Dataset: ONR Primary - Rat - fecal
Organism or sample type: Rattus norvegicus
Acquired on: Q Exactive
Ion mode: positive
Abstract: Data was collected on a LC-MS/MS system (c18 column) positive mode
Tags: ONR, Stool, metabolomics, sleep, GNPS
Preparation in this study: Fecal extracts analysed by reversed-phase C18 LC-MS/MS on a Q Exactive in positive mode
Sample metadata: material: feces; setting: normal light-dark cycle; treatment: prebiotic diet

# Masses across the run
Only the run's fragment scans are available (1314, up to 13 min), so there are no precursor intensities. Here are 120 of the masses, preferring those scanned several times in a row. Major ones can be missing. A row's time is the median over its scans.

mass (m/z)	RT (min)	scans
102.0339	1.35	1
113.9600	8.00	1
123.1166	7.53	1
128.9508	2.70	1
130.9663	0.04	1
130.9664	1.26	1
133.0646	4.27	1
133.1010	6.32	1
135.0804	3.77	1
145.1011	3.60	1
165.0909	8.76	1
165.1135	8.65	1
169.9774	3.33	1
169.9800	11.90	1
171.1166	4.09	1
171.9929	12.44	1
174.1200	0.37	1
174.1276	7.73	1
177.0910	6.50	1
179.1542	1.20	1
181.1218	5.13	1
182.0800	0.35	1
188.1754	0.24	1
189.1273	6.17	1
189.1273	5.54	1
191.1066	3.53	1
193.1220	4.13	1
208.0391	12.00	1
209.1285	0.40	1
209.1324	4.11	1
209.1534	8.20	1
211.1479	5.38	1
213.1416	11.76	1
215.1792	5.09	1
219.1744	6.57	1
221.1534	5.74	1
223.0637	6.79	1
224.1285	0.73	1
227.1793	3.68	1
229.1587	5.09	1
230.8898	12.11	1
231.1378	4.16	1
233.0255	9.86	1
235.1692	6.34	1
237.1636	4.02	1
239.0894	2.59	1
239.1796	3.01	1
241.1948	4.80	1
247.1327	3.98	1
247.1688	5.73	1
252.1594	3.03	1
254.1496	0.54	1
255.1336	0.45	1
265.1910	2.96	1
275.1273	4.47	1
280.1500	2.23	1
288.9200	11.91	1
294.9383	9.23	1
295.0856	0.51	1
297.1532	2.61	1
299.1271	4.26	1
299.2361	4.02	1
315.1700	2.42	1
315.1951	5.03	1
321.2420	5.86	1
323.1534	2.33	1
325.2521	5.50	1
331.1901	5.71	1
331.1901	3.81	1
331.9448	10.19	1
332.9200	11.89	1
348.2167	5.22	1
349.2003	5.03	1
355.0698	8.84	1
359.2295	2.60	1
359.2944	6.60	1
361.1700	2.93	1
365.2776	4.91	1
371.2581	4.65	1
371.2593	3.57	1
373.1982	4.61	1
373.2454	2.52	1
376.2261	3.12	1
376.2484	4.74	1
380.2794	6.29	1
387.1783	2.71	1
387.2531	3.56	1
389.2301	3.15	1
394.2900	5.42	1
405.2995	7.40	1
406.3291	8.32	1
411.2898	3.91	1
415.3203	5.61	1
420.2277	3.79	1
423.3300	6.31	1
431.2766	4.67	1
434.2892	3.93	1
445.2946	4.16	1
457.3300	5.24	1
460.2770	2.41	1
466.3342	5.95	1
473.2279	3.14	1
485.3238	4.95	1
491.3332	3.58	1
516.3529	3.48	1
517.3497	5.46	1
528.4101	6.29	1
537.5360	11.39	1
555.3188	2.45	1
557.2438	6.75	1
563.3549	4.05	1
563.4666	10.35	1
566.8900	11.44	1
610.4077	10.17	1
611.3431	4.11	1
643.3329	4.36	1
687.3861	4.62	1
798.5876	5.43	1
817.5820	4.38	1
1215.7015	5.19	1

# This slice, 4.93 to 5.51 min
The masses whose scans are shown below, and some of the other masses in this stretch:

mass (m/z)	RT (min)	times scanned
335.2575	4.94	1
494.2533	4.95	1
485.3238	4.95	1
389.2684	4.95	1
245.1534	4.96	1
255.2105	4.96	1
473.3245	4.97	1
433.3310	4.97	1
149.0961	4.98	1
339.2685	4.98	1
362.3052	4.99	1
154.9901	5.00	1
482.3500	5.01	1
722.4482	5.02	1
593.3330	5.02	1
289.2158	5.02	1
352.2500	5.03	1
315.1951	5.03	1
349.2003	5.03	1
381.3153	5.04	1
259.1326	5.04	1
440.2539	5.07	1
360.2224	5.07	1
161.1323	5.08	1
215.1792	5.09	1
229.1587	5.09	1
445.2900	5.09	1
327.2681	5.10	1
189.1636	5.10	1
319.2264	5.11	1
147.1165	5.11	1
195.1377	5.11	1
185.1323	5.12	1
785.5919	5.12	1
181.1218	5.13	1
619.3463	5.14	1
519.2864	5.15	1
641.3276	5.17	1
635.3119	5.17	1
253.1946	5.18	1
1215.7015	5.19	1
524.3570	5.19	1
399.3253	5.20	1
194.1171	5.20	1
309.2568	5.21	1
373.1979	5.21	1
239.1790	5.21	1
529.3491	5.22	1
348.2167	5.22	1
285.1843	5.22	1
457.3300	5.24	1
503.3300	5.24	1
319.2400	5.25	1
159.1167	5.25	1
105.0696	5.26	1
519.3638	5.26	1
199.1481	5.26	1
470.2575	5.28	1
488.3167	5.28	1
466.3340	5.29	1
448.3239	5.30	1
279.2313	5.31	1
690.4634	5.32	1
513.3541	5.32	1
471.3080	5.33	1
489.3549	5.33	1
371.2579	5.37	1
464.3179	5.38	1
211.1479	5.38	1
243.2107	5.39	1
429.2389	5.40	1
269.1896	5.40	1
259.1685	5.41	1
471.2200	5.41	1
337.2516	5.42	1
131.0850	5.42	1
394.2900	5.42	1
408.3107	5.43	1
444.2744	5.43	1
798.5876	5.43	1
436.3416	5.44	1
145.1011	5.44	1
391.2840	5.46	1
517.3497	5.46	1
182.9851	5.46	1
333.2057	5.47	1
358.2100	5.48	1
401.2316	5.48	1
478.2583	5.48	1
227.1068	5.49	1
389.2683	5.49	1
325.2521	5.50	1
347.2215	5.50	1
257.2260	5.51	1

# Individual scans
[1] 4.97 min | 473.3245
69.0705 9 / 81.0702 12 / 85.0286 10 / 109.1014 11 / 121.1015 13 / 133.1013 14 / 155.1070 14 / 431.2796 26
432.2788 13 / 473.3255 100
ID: Ion C29H45O5+, likely [M+H]+ of C29H44O5; structure open. This scan alone may not settle the call. Estimated probability 0.81.
Annotated peaks: 69.0705 C5H9+ | 81.0702 C6H9+ | 85.0286 C4H5O2+ | 109.1014 C8H13+ | 121.1015 C9H13+ | 133.1013 C10H13+ | 155.1070 C9H15O2+ | 431.2796 C26H39O5+ | 473.3255 C29H45O5+ precursor

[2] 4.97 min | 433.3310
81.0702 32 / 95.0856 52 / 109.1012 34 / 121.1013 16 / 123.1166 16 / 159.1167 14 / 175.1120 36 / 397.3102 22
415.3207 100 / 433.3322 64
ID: Level 3: related to the [M+H-H2O]+ ion of Deoxycholic acid, CC(CCC(=O)O)C1CCC2C3CCC4CC(O)CCC4(C)C3CC(O)C12C, with +C3H6O (+58.0419 Da). That gives C27H45O4+. The scaffold is a hypothesis.
Annotated peaks: 81.0702 C6H9+ | 95.0856 C7H11+ | 109.1012 C8H13+ | 121.1013 C9H13+ | 123.1166 C9H15+ | 159.1167 C12H15+ | 397.3102 C27H41O2+ | 415.3207 C27H43O3+ | 433.3322 C27H45O4+ precursor

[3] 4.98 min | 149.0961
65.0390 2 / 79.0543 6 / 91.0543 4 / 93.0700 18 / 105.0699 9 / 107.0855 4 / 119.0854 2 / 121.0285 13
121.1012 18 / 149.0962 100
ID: Ion C10H13O+, likely [M+H]+ of C10H12O; structure open. Estimated probability 0.71.
Annotated peaks: 65.0390 C5H5+ | 79.0543 C6H7+ | 91.0543 C7H7+ | 93.0700 C7H9+ | 105.0699 C8H9+ | 107.0855 C8H11+ | 119.0854 C9H11+ | 121.1012 C9H13+ | 149.0962 C10H13O+ precursor
Ranked candidates for C10H12O [M+H]+: Mesitaldehyde, Cc1cc(C)c(C=O)c(C)c1 0.10 | Cuminaldehyde, CC(C)c1ccc(C=O)cc1 0.03 | 2,4,5-trimethylbenzaldehyde, Cc1cc(C)c(C=O)cc1C 0.03 | other 0.84

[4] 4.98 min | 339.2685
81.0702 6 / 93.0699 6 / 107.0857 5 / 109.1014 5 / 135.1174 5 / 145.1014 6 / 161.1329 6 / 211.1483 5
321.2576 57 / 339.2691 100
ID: Ion formula probably C24H35O+. Estimated probability 0.59.
Annotated peaks: 81.0702 C6H9+ | 93.0699 C7H9+ | 107.0857 C8H11+ | 109.1014 C8H13+ | 135.1174 C10H15+ | 145.1014 C11H13+ | 161.1329 C12H17+ | 211.1483 C16H19+ | 321.2576 C24H33+ | 339.2691 C24H35O+ precursor
Ranked candidates: CC12CCC(O)CC1=CC(O)C1C2CCC2(C)C(C3=CCCC3)CCC12 as [M+H-H2O]+ 0.08 | C#CCC(C)C1CC=C2C3=C(CCC21C)C1(C)CCC(O)CC1CC3 as [M+H]+ 0.07 | C=CC(=CC)C1=CCC2C3CC=C4CC(O)CCC4(C)C3CCC12C as [M+H]+ 0.03 | other 0.82

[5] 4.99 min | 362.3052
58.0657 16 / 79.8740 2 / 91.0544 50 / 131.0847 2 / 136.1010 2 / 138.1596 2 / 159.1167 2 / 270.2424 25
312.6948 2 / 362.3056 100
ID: Likely C[N+](C)(CCCCCCCCCCCCCC(=O)O)Cc1ccccc1 or a close isomer (C23H40NO2, [M]+). Estimated probability 0.76.
Annotated peaks: 58.0657 C3H8N+ | 91.0544 C7H7+ | 270.2424 C16H32NO2+ | 362.3056 C23H40NO2+ precursor

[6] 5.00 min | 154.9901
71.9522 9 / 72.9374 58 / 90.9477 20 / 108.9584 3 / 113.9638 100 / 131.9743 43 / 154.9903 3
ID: Reads as inorganic or metal-containing ion. Estimated probability 0.80.

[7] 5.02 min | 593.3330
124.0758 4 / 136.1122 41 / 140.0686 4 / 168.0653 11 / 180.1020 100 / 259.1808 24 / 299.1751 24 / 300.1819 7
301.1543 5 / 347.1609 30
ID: [M+H]+ of C33H44N4O6; best candidate, uncertain: Urobilinogen, CCC1=C(C)C(Cc2[nH]c(Cc3[nH]c(CC4NC(=O)C(C)=C4CC)c(C)c3CCC(=O)O)c(CCC(=O)O)c2C)NC1=O. Estimated probability 0.61.
Annotated peaks: 124.0758 C7H10NO+ | 136.1122 C9H14N+ | 168.0653 C8H10NO3+ | 180.1020 C10H14NO2+ | 259.1808 C16H23N2O+ | 299.1751 C18H23N2O2+ | 300.1819 C15H26NO5+ | 301.1543 C17H21N2O3+ | 347.1609 C18H23N2O5+
Ranked candidates for C33H44N4O6 [M+H]+: Urobilinogen, CCC1=C(C)C(Cc2[nH]c(Cc3[nH]c(CC4NC(=O)C(C)=C4CC)c(C)c3CCC(=O)O)c(CCC(=O)O)c2C)NC1=O 0.61 | CCC1=C(C)C(Cc2[nH]c(Cc3[nH]c(CC4NC(=O)C(CC)=C4C)c(C)c3CCC(=O)O)c(CCC(=O)O)c2C)NC1=O 0.08 | other 0.31

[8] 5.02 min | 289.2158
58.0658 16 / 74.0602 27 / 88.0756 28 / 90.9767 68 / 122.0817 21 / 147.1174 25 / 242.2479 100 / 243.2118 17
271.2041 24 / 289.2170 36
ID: Composition C19H29O2+; not identified further. Some main peaks are unassigned, so the spectrum may be mixed.

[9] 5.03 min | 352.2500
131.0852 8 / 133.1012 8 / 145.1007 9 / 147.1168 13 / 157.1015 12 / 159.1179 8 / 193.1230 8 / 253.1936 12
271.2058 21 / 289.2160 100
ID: Ion C20H34NO4+, likely [M+NH4]+ of C20H30O4; structure open. Estimated probability 0.94.
Annotated peaks: 131.0852 C10H11+ | 133.1012 C10H13+ | 145.1007 C11H13+ | 147.1168 C11H15+ | 157.1015 C12H13+ | 159.1179 C12H15+ | 193.1230 C12H17O2+ | 271.2058 C19H27O+ | 289.2160 C19H29O2+

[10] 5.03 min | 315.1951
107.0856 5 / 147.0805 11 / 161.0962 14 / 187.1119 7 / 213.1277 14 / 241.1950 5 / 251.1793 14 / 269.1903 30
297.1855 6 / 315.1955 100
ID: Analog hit: 7-hydroxy-1,4a-dimethyl-9-oxo-7-propan-2-yl-2,3,4,4b,5,6,10,10a-octahydrophenanthrene-1-carboxylic acid | CC(C)C1(O)C=C2C(=O)CC3C(C)(C(=O)O)CCCC3(C)C2CC1 | [M+H-H2O]+ | delta -2.0157 | -H2. That gives C20H27O3+. The formula is firmer than the structure.
Annotated peaks: 107.0856 C8H11+ | 147.0805 C10H11O+ | 161.0962 C11H13O+ | 187.1119 C13H15O+ | 213.1277 C15H17O+ | 241.1950 C18H25+ | 251.1793 C19H23+ | 269.1903 C19H25O+ | 297.1855 C20H25O2+ | 315.1955 C20H27O3+ precursor

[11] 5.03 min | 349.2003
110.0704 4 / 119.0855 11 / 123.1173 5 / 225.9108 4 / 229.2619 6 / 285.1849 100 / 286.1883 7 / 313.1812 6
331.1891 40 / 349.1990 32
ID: Ion C20H29O5+, likely [M+H]+ of C20H28O5; structure open. Estimated probability 0.92.
Annotated peaks: 119.0855 C9H11+ | 123.1173 C9H15+ | 285.1849 C19H25O2+ | 313.1812 C20H25O3+ | 331.1891 C20H27O4+ | 349.1990 C20H29O5+ precursor

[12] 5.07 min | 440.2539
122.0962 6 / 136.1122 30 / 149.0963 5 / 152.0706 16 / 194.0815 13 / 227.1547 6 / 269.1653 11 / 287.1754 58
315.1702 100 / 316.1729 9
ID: Candidate ion formulas, none certain: C25H34N3O4+ 0.83. The first would be C25H33N3O4 as [M+H]+. If C25H34N3O4+: fragments: 315.1702 C18H23N2O3+, 287.1754 C17H23N2O2+, 269.1653 C17H21N2O+, 227.1547 C15H19N2+, 194.0815 C10H12NO3+, 152.0706 C8H10NO2+, 149.0963 C10H13O+, 136.1122 C9H14N+, 122.0962 C8H12N+. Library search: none.

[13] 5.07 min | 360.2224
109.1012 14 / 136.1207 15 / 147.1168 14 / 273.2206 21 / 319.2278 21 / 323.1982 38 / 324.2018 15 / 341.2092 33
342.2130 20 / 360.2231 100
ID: Mass differences fit H2O to 342.2130. Fragments with one fitting formula: 147.1168 C11H15+, 109.1012 C8H13+. No confident formula. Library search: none.

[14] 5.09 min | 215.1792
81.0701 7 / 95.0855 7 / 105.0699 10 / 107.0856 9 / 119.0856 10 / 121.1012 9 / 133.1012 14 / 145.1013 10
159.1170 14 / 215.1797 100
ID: Composition C16H23+; not identified further. May be an in-source fragment. Estimated probability 1.00.
Annotated peaks: 81.0701 C6H9+ | 95.0855 C7H11+ | 105.0699 C8H9+ | 107.0856 C8H11+ | 119.0856 C9H11+ | 121.1012 C9H13+ | 133.1012 C10H13+ | 145.1013 C11H13+ | 159.1170 C12H15+ | 215.1797 C16H23+ precursor

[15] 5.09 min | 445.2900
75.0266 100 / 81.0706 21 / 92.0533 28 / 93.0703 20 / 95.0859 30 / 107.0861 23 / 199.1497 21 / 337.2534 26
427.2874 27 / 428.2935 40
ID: Fragments with one fitting formula: 107.0861 C8H11+, 95.0859 C7H11+, 93.0703 C7H9+, 81.0706 C6H9+. No confident formula. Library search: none.

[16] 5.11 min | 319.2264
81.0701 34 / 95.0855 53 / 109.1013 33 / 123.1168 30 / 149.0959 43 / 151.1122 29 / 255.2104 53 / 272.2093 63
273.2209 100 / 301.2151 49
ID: Ion C20H31O3+, likely [M+H]+ of C20H30O3; structure open. Estimated probability 0.85.
Annotated peaks: 81.0701 C6H9+ | 95.0855 C7H11+ | 109.1013 C8H13+ | 123.1168 C9H15+ | 149.0959 C10H13O+ | 151.1122 C10H15O+ | 255.2104 C19H27+ | 273.2209 C19H29O+
Ranked candidates: Steviol, C=C1CC23CCC4C(C)(C(=O)O)CCCC4(C)C2CCC1(O)C3 as [M+H]+ 0.28 | Isosteviol, CC12CCC3C(CCC4C(C)(C(=O)O)CCCC34C)(CC1=O)C2 as [M+H]+ 0.16 | Pterokaurene L3, C=C1CC23CCC4C(C)(C(=O)O)CCCC4(C)C2(O)CCC1C3 as [M+H]+ 0.16 | 7alpha-Hydroxykaur-16-en-19-oic acid, C=C1CC23CC1CCC2C1(C)CCCC(C)(C(=O)O)C1CC3O as [M+H]+ 0.14 | C=C1CCC2C(C)(C(=O)O)CCCC2(C)C1CCC(=CCO)CO as [M+H-H2O]+ 0.09 | other 0.17

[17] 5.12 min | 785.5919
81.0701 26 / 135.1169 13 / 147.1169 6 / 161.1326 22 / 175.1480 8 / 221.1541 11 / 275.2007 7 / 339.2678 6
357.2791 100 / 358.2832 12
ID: Composition C48H81O8+; not identified further. Estimated probability 1.00.
Annotated peaks: 81.0701 C6H9+ | 135.1169 C10H15+ | 147.1169 C11H15+ | 161.1326 C12H17+ | 175.1480 C13H19+ | 221.1541 C14H21O2+ | 275.2007 C18H27O2+ | 339.2678 C24H35O+ | 357.2791 C24H37O2+

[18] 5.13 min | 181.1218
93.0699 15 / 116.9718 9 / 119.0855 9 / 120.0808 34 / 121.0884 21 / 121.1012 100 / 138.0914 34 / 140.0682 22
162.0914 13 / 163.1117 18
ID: Mass differences fit H2O to 163.1117, C2H4O2 to 121.1012. Fragments with one fitting formula: 138.0914 C8H12NO+, 121.1012 C9H13+, 120.0808 C8H10N+, 119.0855 C9H11+, 93.0699 C7H9+. No confident formula. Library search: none.

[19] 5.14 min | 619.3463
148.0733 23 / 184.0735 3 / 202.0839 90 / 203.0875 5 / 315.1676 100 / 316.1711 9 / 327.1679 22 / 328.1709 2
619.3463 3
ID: [M+Na]+ of C33H48N4O6, probably Stercobilinogen, CCC1C(=O)NC(Cc2[nH]c(Cc3[nH]c(CC4NC(=O)C(C)C4CC)c(C)c3CCC(=O)O)c(CCC(=O)O)c2C)C1C. Estimated probability 0.77.
Annotated peaks: 148.0733 C7H11NNaO+ | 202.0839 C10H13NNaO2+ | 619.3463 C33H48N4NaO6+ precursor
Ranked candidates for C33H48N4O6 [M+Na]+: Stercobilinogen, CCC1C(=O)NC(Cc2[nH]c(Cc3[nH]c(CC4NC(=O)C(C)C4CC)c(C)c3CCC(=O)O)c(CCC(=O)O)c2C)C1C 0.77 | other 0.23

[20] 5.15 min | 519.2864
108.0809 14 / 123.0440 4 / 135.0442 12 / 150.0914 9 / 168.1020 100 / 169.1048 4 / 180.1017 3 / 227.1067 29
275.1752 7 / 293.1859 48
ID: Fragments with one fitting formula: 150.0914 C9H12NO+, 108.0809 C7H10N+. Candidate ion formulas, none certain: C28H43N2O5S+ 0.10; C31H39N2O5+ 0.10. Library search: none.

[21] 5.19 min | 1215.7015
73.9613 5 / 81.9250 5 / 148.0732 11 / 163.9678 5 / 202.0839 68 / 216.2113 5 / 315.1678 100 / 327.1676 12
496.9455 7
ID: Comes out with scan 19, and the two masses fit one molecule, C33H48N4O6, as [M+Na]+ there and [2M+Na]+ here. So this ion is probably C66H96N8NaO12+.
Annotated peaks: 148.0732 C7H11NNaO+

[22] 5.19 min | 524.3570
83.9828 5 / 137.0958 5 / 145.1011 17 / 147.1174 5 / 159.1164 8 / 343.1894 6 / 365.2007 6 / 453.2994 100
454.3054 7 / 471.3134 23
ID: Ion C29H50NO7+, likely [M+NH4]+ of C29H46O7; structure open. Estimated probability 0.87. Likely class: Steroids and steroid derivatives.
Annotated peaks: 137.0958 C9H13O+ | 145.1011 C11H13+ | 147.1174 C11H15+ | 159.1164 C12H15+ | 453.2994 C29H41O4+
Ranked candidates for C29H46O7 [M+NH4]+: CC(CCC(=O)OC1CCCOC1=O)C1CCC2C3C(O)CC4CC(O)CCC4(C)C3CC(O)C12C (in silico) 0.07 | COC(=O)CCC(C)C1CCC2C3C(O)CC4CC(O)C(C(C)=O)C(C(C)=O)C4(C)C3CC(O)C12C 0.04 | CC(CCC(=O)OC1CCOC(=O)C1)C1CCC2C3C(O)CC4CC(O)CCC4(C)C3CC(O)C12C (in silico) 0.03 | other 0.86

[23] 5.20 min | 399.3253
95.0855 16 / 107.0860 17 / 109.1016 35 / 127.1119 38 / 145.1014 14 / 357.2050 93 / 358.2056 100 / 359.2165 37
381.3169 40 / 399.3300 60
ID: Fragments with one fitting formula: 145.1014 C11H13+, 127.1119 C8H15O+, 109.1016 C8H13+, 107.0860 C8H11+, 95.0855 C7H11+. No confident formula. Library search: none.

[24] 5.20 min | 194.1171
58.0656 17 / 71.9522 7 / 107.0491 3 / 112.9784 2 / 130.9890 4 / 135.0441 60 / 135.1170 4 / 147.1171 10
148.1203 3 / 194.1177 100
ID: Ion C11H16NO2+, likely [M]+ of C11H16NO2; structure open. Estimated probability 0.78.
Annotated peaks: 58.0656 C3H8N+ | 107.0491 C7H7O+ | 135.0441 C8H7O2+ | 135.1170 C10H15+ | 194.1177 C11H16NO2+ precursor
Ranked candidates for C11H16NO2 [M]+: (4-carboxyphenyl)methyl-trimethylazanium, C[N+](C)(C)Cc1ccc(C(=O)O)cc1 0.48 | (3-carboxyphenyl)methyl-trimethylazanium, C[N+](C)(C)Cc1cccc(C(=O)O)c1 0.03 | other 0.49

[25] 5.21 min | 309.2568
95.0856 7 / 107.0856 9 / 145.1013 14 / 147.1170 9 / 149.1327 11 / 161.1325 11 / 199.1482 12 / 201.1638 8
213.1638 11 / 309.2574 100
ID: Ion formula probably C23H33+. This scan alone may not settle the call. Estimated probability 0.77.
Annotated peaks: 95.0856 C7H11+ | 107.0856 C8H11+ | 145.1013 C11H13+ | 147.1170 C11H15+ | 149.1327 C11H17+ | 161.1325 C12H17+ | 199.1482 C15H19+ | 201.1638 C15H21+ | 213.1638 C16H21+ | 309.2574 C23H33+ precursor

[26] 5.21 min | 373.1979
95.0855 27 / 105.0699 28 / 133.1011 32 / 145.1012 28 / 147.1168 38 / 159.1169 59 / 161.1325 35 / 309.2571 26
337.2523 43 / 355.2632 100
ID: Ion C20H30NaO5+, likely [M+Na]+ of C20H30O5; structure open. Estimated probability 0.73.
Annotated peaks: 95.0855 C7H11+ | 105.0699 C8H9+ | 133.1011 C10H13+ | 145.1012 C11H13+ | 147.1168 C11H15+ | 159.1169 C12H15+ | 161.1325 C12H17+

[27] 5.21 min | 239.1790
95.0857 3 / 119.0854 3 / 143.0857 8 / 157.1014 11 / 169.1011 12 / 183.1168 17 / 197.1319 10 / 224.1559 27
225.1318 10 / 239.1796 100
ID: Ion formula probably C18H23+. Estimated probability 0.78.
Annotated peaks: 95.0857 C7H11+ | 119.0854 C9H11+ | 143.0857 C11H11+ | 157.1014 C12H13+ | 169.1011 C13H13+ | 183.1168 C14H15+ | 197.1319 C15H17+ | 224.1559 C17H20+• | 239.1796 C18H23+ precursor

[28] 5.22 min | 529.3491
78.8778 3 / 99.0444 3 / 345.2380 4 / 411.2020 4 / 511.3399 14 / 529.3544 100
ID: Mass differences fit H2O to 511.3399. Candidate ion formulas, none certain: C27H49N2O8+ 0.52. The first would be C27H48N2O8 as [M+H]+. If C27H49N2O8+: peaks explained: 511.3399 C27H47N2O7+, 345.2380 C17H33N2O5+, 99.0444 C5H7O2+. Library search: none.

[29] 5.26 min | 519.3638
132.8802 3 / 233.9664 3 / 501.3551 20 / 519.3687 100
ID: Ion formula probably C29H52NaO6+. This scan alone may not settle the call. Estimated probability 0.85.
Annotated peaks: 501.3551 C29H50NaO5+ | 519.3687 C29H52NaO6+ precursor

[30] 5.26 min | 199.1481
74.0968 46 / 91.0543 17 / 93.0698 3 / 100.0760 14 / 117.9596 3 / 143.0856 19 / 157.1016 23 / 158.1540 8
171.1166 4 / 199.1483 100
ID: Ion formula probably C15H19+.

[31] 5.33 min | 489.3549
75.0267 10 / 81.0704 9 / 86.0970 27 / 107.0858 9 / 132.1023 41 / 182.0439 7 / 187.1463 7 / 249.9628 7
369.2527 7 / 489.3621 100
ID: Fragments with one fitting formula: 132.1023 C6H14NO2+, 107.0858 C8H11+, 86.0970 C5H12N+, 81.0704 C6H9+. No confident formula. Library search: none.

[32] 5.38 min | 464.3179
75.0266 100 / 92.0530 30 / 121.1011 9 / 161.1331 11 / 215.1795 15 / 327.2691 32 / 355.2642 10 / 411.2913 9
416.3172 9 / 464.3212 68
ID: Ion formula probably C27H46NO3S+. Estimated probability 0.70.
Annotated peaks: 75.0266 C3H7S+ | 92.0530 C3H10NS+ | 121.1011 C9H13+ | 161.1331 C12H17+ | 215.1795 C16H23+ | 327.2691 C23H35O+ | 355.2642 C24H35O2+ | 411.2913 C24H43O3S+ | 416.3172 C26H42NO3+ | 464.3212 C27H46NO3S+ precursor
Ranked candidates for C27H45NO3S [M+H]+: CSCCNC(=O)CCC(C)C1CCC2C3CCC4CC(O)CCC4(C)C3CC(=O)C12C (in silico) 0.14 | other 0.86

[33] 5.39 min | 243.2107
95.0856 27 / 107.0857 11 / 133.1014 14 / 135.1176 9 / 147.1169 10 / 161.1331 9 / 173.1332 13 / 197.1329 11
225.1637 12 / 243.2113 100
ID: Composition C18H27+; not identified further. Estimated probability 0.98.
Annotated peaks: 95.0856 C7H11+ | 107.0857 C8H11+ | 133.1014 C10H13+ | 135.1176 C10H15+ | 147.1169 C11H15+ | 161.1331 C12H17+ | 173.1332 C13H17+ | 243.2113 C18H27+ precursor

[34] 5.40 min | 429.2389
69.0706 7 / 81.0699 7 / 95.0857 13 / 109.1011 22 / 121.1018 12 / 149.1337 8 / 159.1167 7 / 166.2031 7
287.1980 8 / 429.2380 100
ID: Fragments with one fitting formula: 159.1167 C12H15+, 121.1018 C9H13+, 109.1011 C8H13+, 95.0857 C7H11+, 81.0699 C6H9+, 69.0706 C5H9+. Candidate ion formulas, none certain: C24H33N2O5+ 0.37. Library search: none.

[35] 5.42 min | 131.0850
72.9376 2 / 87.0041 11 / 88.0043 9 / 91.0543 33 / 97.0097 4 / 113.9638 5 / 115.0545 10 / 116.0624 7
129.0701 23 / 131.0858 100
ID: Composition C10H11+; not identified further.

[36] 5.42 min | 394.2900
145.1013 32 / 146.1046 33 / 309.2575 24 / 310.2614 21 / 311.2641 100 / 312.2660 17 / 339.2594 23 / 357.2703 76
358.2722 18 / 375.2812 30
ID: Fragments with one fitting formula: 145.1013 C11H13+. No confident formula. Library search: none.

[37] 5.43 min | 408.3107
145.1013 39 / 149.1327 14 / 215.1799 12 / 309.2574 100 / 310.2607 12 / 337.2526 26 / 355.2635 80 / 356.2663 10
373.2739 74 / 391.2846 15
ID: Formula C24H38O4, ion [M+NH4]+. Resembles 12-Ketolithocholic acid (CC(CCC(=O)O)C1CCC2C3CCC4CC(O)CCC4(C)C3CC(=O)C12C) but not peak for peak; possibly an isomer.
Annotated peaks: 145.1013 C11H13+ | 149.1327 C11H17+ | 215.1799 C16H23+ | 309.2574 C23H33+ | 337.2526 C24H33O+ | 355.2635 C24H35O2+ | 373.2739 C24H37O3+ | 391.2846 C24H39O4+

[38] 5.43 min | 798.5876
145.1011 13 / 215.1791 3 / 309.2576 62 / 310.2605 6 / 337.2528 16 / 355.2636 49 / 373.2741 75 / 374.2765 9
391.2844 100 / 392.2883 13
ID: Comes out with scan 37, and the two masses fit one molecule, C24H38O4, as [M+NH4]+ there and [2M+NH4]+ here. Likely 12-Ketolithocholic acid, CC(CCC(=O)O)C1CCC2C3CCC4CC(O)CCC4(C)C3CC(=O)C12C or a close isomer (C24H38O4, [2M+NH4]+). Another ion of the same compound would help confirm this. Estimated probability 0.78.
Annotated peaks: 145.1011 C11H13+ | 309.2576 C23H33+ | 337.2528 C24H33O+ | 355.2636 C24H35O2+ | 373.2741 C24H37O3+ | 391.2844 C24H39O4+

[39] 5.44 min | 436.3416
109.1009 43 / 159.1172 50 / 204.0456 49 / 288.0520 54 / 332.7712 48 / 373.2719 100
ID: Ion formula probably C26H46NO4+.

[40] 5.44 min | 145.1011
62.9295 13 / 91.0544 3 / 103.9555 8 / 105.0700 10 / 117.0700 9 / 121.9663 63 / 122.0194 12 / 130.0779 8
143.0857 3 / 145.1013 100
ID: Composition C11H13+; not identified further. This scan alone may not settle the call.

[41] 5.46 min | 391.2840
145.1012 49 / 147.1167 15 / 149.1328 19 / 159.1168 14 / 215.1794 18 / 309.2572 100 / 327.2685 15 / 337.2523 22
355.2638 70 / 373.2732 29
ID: Elutes with scan 38, and together they fit one molecule, C24H38O4, as [2M+NH4]+ there and [M+H]+ here. C24H38O4, seen as [M+H]+. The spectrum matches 12-Ketolithocholic acid, CC(CCC(=O)O)C1CCC2C3CCC4CC(O)CCC4(C)C3CC(=O)C12C (MSI level 2).
Annotated peaks: 145.1012 C11H13+ | 147.1167 C11H15+ | 149.1328 C11H17+ | 159.1168 C12H15+ | 215.1794 C16H23+ | 309.2572 C23H33+ | 327.2685 C23H35O+ | 337.2523 C24H33O+ | 355.2638 C24H35O2+ | 373.2732 C24H37O3+

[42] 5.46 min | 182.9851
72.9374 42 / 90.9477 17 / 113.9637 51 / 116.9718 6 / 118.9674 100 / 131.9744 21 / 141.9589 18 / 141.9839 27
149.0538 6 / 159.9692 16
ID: Reads as inorganic or metal-containing ion. Estimated probability 0.80.

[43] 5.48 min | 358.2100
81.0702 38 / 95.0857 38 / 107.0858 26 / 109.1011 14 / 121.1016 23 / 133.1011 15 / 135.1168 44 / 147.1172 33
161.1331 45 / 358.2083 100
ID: Fragments with one fitting formula: 161.1331 C12H17+, 147.1172 C11H15+, 135.1168 C10H15+, 133.1011 C10H13+, 121.1016 C9H13+, 109.1011 C8H13+, 107.0858 C8H11+, 95.0857 C7H11+, 81.0702 C6H9+. No confident formula. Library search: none.

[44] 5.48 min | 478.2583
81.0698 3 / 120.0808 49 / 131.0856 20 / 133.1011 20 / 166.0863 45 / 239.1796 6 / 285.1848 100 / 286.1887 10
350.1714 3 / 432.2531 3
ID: Ion C29H36NO5+, likely [M+H]+ of C29H35NO5; structure open. Estimated probability 0.84.
Annotated peaks: 120.0808 C8H10N+ | 131.0856 C10H11+ | 133.1011 C10H13+ | 166.0863 C9H12NO2+ | 239.1796 C18H23+ | 285.1848 C19H25O2+

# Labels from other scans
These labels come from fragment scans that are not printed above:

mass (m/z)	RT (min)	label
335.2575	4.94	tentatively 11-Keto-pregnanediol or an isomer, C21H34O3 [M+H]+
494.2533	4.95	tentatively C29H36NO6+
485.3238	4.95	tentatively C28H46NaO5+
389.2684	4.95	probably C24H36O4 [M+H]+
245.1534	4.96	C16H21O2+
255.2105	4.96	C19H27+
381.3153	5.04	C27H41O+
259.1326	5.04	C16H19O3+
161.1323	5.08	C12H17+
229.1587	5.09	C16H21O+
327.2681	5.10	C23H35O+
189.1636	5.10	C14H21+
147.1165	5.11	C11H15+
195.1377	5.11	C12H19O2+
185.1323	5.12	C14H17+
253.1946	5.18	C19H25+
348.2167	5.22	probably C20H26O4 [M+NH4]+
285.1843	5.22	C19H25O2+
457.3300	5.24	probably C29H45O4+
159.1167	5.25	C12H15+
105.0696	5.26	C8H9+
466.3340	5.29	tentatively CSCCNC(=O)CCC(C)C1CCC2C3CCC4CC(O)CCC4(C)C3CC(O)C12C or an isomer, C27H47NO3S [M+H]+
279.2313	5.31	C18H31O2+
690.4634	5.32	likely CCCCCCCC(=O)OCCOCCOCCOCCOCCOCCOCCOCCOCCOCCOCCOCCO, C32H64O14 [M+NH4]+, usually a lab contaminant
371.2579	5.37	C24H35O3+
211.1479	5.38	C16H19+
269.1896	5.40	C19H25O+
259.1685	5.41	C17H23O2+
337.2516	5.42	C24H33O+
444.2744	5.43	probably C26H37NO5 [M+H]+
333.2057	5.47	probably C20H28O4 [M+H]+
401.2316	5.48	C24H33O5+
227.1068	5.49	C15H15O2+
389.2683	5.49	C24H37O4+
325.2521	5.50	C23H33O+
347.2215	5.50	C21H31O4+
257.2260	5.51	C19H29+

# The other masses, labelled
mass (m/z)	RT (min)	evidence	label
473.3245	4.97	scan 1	probably C29H44O5 [M+H]+
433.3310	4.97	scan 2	C27H45O4+
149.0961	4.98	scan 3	probably C10H12O [M+H]+
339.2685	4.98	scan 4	tentatively C24H35O+
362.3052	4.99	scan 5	likely C[N+](C)(CCCCCCCCCCCCCC(=O)O)Cc1ccccc1 or an isomer, C23H40NO2 [M]+
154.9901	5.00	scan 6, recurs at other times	probably an inorganic or metal-containing ion (perhaps background, or a peak's tail)
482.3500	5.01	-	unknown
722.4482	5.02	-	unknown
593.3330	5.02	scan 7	tentatively Urobilinogen, C33H44N4O6 [M+H]+
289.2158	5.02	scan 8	probably C19H29O2+ (the spectrum may be mixed)
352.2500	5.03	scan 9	probably C20H30O4 [M+NH4]+
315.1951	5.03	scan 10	C20H27O3+
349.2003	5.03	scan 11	probably C20H28O5 [M+H]+
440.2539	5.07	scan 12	unknown
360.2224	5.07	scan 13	unknown
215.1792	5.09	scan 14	C16H23+
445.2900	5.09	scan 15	unknown
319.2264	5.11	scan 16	probably C20H30O3 [M+H]+
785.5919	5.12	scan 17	C48H81O8+
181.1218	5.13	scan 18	unknown
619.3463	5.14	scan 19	likely Stercobilinogen, C33H48N4O6 [M+Na]+
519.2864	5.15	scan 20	unknown
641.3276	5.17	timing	probably [M+2Na-H]+ of the molecule that gives 619.3463 (likely Stercobilinogen)
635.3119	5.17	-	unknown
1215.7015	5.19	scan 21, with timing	probably [2M+Na]+ of the molecule that gives 619.3463 (likely Stercobilinogen)
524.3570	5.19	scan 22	probably C29H46O7 [M+NH4]+
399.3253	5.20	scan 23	unknown
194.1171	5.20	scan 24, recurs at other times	probably C11H16NO2 [M]+ (perhaps background, or a peak's tail)
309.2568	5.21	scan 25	tentatively C23H33+
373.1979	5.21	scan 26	probably C20H30O5 [M+Na]+
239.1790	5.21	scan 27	tentatively C18H23+
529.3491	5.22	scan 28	unknown
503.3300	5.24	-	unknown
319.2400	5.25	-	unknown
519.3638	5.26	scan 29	tentatively C29H52NaO6+
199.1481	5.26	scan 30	tentatively C15H19+
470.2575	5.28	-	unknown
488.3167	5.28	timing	probably [M+Na]+ of the molecule that gives 466.3340 (C27H47NO3S)
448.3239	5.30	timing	probably [M+H-H2O]+ of the molecule that gives 466.3340 (C27H47NO3S)
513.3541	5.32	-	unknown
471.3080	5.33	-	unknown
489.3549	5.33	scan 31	unknown
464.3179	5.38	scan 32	tentatively C27H46NO3S+
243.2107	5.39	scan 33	C18H27+
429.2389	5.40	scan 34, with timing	probably [M+K]+ of the molecule that gives 391.2840 (putatively 12-Ketolithocholic acid)
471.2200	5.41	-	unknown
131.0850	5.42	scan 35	probably C10H11+
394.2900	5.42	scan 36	unknown
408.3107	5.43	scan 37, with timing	probably [M+NH4]+ of the molecule that gives 391.2840 (putatively 12-Ketolithocholic acid)
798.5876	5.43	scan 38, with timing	probably [2M+NH4]+ of the molecule that gives 391.2840 (putatively 12-Ketolithocholic acid)
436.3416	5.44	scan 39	tentatively C26H46NO4+
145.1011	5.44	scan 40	probably C11H13+
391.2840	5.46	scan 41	putatively 12-Ketolithocholic acid, C24H38O4 [M+H]+
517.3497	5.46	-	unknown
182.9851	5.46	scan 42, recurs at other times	probably an inorganic or metal-containing ion (perhaps background, or a peak's tail)
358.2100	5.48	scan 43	unknown
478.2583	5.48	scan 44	probably C29H35NO5 [M+H]+

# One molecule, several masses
- At 5.14 min, 3 masses probably come from one molecule, likely Stercobilinogen (C33H48N4O6): 619.3463 [M+Na]+, 641.3276 [M+2Na-H]+ and 1215.7015 [2M+Na]+.
- At 5.29 min, 3 masses probably come from one molecule, tentatively CSCCNC(=O)CCC(C)C1CCC2C3CCC4CC(O)CCC4(C)C3CC(O)C12C or an isomer (C27H47NO3S): 466.3340 [M+H]+, 488.3167 [M+Na]+ and 448.3239 [M+H-H2O]+.
- At 5.46 min, 4 masses probably come from one molecule, putatively 12-Ketolithocholic acid (C24H38O4): 391.2840 [M+H]+, 408.3107 [M+NH4]+, 429.2389 [M+K]+ and 798.5876 [2M+NH4]+.